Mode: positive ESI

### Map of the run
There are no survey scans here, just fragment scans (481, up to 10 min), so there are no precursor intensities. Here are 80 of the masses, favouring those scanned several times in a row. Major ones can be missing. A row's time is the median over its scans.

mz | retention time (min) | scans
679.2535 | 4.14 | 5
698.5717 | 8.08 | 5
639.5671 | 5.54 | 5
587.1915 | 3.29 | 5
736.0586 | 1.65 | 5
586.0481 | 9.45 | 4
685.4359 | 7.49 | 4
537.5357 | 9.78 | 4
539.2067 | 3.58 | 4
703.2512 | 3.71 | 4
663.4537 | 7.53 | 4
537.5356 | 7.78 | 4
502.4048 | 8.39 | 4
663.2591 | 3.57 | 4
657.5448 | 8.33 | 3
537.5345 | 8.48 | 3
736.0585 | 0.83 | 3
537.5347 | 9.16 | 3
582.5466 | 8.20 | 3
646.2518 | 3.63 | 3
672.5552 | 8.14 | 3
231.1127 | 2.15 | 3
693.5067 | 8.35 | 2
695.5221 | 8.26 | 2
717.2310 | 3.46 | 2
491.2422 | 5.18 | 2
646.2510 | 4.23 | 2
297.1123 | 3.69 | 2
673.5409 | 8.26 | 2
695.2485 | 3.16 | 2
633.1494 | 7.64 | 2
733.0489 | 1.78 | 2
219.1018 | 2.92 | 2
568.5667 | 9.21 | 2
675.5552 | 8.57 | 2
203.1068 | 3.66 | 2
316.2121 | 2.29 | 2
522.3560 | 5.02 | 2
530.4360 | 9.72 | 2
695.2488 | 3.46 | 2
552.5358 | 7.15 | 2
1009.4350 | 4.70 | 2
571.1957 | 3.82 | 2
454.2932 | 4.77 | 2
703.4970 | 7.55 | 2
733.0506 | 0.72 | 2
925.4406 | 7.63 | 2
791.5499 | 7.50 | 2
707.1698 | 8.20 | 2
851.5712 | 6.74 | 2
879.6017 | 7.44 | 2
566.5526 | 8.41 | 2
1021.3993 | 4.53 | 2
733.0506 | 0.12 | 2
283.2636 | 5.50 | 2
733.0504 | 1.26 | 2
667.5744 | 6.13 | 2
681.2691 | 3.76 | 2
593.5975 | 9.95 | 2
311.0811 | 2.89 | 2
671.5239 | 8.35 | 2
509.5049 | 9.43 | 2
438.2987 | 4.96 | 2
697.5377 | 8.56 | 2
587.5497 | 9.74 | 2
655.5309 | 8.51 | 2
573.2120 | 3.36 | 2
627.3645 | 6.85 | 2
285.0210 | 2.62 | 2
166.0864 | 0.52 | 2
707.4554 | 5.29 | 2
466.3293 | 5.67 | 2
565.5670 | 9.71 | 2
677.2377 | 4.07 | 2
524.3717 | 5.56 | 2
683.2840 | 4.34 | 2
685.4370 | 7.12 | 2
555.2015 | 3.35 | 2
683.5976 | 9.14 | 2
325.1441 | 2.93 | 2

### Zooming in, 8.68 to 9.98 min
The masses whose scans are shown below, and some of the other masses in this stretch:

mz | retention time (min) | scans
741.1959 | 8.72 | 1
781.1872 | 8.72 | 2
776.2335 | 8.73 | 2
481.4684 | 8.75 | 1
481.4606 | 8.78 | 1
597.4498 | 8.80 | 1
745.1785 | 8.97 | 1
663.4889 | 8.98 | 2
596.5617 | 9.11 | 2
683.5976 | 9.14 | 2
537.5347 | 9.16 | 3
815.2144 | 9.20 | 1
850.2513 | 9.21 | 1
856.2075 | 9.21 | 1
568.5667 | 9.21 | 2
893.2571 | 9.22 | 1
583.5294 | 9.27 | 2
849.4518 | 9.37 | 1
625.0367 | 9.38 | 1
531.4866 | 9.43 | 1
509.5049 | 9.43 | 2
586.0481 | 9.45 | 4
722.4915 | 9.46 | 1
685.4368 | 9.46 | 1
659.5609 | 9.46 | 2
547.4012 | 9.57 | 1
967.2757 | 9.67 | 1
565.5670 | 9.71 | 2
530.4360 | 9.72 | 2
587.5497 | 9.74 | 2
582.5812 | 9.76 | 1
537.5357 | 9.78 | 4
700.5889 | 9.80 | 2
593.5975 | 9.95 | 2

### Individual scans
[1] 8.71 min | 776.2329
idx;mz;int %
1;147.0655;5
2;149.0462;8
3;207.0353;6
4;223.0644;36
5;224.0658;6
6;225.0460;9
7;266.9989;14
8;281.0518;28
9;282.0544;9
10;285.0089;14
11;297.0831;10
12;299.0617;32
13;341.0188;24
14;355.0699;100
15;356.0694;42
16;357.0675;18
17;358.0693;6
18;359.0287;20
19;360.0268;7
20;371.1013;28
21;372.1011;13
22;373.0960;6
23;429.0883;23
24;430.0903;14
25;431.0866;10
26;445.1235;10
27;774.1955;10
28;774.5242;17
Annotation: Fragments with one fitting formula: 149.0462 C6H5N4O+, 147.0655 C6H11O4+. No formula scored well. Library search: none.

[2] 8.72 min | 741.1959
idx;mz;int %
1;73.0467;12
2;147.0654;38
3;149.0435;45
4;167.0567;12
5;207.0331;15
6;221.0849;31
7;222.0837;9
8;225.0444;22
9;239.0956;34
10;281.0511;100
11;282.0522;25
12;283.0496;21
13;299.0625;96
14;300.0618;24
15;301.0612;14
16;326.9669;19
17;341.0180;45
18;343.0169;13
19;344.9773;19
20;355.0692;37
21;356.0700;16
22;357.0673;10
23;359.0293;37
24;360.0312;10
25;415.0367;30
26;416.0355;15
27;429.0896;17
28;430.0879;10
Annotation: Fragments with one fitting formula: 167.0567 C6H7N4O2+, 147.0654 C6H11O4+. No formula scored well. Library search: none.

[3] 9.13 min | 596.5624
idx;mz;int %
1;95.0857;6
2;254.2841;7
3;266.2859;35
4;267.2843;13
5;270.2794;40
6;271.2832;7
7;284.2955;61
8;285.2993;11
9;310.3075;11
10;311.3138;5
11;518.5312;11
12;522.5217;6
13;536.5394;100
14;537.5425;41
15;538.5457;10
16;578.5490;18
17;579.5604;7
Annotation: Neutral losses: C2H4O2 to 536.5394. Likely formula C37H73NO4 ([M+H]+, ion C37H74NO4+).

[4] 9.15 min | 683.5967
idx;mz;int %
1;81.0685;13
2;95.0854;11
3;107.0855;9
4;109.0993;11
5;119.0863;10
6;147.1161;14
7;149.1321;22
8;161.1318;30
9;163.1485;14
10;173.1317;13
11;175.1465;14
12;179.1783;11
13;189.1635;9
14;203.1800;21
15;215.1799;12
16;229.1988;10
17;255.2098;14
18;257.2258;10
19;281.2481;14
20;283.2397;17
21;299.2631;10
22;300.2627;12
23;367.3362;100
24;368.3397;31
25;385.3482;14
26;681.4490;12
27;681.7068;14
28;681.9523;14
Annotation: Best ion formula, uncertain: C45H79O4+. Likely class: Steroids and steroid derivatives.

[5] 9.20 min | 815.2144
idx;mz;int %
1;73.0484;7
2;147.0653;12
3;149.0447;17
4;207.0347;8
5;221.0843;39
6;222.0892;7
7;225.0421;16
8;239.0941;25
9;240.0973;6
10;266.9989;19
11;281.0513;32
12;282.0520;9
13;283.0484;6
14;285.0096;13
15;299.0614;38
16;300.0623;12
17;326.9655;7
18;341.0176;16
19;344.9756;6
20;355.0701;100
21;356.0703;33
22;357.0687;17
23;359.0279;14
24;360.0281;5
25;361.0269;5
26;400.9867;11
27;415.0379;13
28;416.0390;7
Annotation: Fragments with one fitting formula: 149.0447 C5H9O5+, 147.0653 C6H11O4+. No formula scored well. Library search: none.

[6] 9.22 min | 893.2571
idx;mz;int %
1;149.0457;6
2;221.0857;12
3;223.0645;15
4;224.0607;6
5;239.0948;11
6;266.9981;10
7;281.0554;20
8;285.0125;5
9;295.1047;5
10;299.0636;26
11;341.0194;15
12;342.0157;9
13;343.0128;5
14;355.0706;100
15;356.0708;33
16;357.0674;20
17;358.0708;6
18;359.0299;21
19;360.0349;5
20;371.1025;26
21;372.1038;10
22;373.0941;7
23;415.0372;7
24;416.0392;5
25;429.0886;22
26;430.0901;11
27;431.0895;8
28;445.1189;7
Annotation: Reads as siloxane background ion.

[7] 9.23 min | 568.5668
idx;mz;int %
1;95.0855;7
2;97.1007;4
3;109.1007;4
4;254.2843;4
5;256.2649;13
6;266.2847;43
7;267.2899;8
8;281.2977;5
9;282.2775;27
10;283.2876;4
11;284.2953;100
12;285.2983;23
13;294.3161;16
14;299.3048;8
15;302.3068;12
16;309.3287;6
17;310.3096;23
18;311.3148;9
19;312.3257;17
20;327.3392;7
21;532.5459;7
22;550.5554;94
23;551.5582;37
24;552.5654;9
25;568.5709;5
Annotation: Neutral losses: H2O to 550.5554. Probably Cer 36:0;O2, C36H73NO3, as [M+H]+.

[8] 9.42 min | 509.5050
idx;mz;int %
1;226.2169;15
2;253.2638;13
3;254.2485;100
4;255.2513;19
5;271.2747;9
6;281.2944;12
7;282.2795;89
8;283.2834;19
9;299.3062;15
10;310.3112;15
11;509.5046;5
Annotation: Tentatively N-[2-(tetradecanoylamino)ethyl]hexadecanamide, CCCCCCCCCCCCCCCC(=O)NCCNC(=O)CCCCCCCCCCCCC or a related isomer (C32H64N2O2, [M+H]+). Likely class: Fatty Acyls.

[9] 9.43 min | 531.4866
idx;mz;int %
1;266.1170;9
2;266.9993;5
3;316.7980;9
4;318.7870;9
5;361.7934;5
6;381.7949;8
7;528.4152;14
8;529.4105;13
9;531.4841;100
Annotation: Comes out with scan 8, and together they fit one molecule, C32H64N2O2, as [M+H]+ there and [M+Na]+ here. That would make the ion C32H64N2NaO2+.

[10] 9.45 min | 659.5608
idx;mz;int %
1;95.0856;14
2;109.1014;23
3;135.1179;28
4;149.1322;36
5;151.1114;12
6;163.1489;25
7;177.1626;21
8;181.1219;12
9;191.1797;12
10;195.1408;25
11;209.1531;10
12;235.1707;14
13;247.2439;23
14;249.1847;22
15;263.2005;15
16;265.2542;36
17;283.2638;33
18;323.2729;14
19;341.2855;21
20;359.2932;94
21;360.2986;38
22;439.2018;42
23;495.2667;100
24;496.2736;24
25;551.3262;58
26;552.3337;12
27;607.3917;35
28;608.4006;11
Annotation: Best ion formula, uncertain: C42H75O5+. This scan alone may not settle the call.

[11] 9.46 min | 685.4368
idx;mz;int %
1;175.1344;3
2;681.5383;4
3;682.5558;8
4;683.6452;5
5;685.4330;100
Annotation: The ion is C42H63NaO4P+. This ion alone may not settle the call.

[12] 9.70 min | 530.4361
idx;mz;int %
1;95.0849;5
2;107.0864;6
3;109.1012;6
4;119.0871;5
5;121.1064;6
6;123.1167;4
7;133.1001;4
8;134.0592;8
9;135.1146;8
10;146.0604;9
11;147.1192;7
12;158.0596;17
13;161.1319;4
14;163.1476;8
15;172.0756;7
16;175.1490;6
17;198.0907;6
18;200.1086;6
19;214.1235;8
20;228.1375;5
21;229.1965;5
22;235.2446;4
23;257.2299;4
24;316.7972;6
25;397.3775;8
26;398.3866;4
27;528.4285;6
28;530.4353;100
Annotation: Fragments with one fitting formula: 123.1167 C9H15+, 109.1012 C8H13+. No formula scored well. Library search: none.

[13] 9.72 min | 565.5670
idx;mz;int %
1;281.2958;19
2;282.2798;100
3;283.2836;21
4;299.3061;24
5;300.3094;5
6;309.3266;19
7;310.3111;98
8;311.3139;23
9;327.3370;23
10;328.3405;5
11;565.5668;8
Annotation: Likely N-[2-(hexadecanoylamino)ethyl]octadecanamide, CCCCCCCCCCCCCCCCCC(=O)NCCNC(=O)CCCCCCCCCCCCCCC or a close isomer (C36H72N2O2, [M+H]+). Likely class: Fatty Acyls.

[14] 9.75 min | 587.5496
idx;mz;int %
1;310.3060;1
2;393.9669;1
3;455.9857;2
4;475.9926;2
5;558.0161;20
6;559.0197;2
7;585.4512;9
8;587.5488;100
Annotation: Comes out with scan 13, and the two masses fit one molecule, C36H72N2O2, as [M+H]+ there and [M+Na]+ here. That would make the ion C36H72N2NaO2+.

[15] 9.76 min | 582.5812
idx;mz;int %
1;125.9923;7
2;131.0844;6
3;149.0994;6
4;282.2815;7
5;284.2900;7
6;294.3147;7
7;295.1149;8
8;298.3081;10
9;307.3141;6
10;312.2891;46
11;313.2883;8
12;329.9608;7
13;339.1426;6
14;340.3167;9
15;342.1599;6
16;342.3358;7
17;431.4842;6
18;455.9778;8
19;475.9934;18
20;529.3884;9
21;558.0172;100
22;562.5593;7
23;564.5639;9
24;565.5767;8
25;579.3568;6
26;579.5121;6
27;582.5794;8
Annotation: The ion is C37H76NO3+. This scan alone may not settle the call. Much of the strong signal is not assigned to this ion.

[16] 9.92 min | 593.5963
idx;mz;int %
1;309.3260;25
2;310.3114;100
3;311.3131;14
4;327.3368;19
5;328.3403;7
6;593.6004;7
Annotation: Likely CCCCCCCCCCCCCCCCCC(=O)NCCNC(=O)CCCCCCCCCCCCCCCCC or a close isomer (C38H76N2O2, [M+H]+).

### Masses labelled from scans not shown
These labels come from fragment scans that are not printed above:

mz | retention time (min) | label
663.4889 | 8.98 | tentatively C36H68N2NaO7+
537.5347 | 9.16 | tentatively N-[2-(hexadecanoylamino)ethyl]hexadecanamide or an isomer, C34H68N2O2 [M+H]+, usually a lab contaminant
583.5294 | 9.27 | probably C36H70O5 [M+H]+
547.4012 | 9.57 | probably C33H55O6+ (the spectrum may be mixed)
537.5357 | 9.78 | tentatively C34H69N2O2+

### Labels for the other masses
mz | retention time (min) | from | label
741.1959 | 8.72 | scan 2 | no label
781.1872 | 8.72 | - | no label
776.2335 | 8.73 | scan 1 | no label
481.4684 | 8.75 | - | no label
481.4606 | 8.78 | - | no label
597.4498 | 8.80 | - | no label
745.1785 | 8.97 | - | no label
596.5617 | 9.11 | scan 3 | probably C37H73NO4 [M+H]+
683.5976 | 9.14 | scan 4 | tentatively C45H79O4+
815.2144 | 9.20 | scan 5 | no label
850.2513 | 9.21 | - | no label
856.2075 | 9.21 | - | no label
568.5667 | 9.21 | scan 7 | likely Cer 36:0;O2, C36H73NO3 [M+H]+
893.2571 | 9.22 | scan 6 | probably a siloxane background ion
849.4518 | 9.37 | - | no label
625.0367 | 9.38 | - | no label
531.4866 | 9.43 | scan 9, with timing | probably [M+Na]+ of the molecule that gives 509.5049 (C32H64N2O2), usually a lab contaminant
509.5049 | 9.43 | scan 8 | tentatively N-[2-(tetradecanoylamino)ethyl]hexadecanamide or an isomer, C32H64N2O2 [M+H]+, usually a lab contaminant
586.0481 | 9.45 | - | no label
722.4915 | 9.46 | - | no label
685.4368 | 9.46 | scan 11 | probably C42H63NaO4P+
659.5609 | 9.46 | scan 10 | tentatively C42H75O5+
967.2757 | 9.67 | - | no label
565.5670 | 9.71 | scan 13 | likely N-[2-(hexadecanoylamino)ethyl]octadecanamide or an isomer, C36H72N2O2 [M+H]+, usually a lab contaminant
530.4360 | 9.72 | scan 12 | no label
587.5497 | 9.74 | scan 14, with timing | probably [M+Na]+ of the molecule that gives 565.5670 (likely N-[2-(hexadecanoylamino)ethyl]octadecanamide or an isomer), usually a lab contaminant
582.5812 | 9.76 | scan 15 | probably C37H76NO3+ (the spectrum may be mixed)
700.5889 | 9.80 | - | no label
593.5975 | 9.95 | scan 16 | likely CCCCCCCCCCCCCCCCCC(=O)NCCNC(=O)CCCCCCCCCCCCCCCCC or an isomer, C38H76N2O2 [M+H]+, usually a lab contaminant

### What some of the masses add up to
- At 9.43 min, 2 masses probably come from one molecule, tentatively N-[2-(tetradecanoylamino)ethyl]hexadecanamide or an isomer (C32H64N2O2), usually a lab contaminant: 509.5049 [M+H]+ and 531.4866 [M+Na]+.
- At 9.71 min, 2 masses probably come from one molecule, likely N-[2-(hexadecanoylamino)ethyl]octadecanamide or an isomer (C36H72N2O2), usually a lab contaminant: 565.5670 [M+H]+ and 587.5497 [M+Na]+.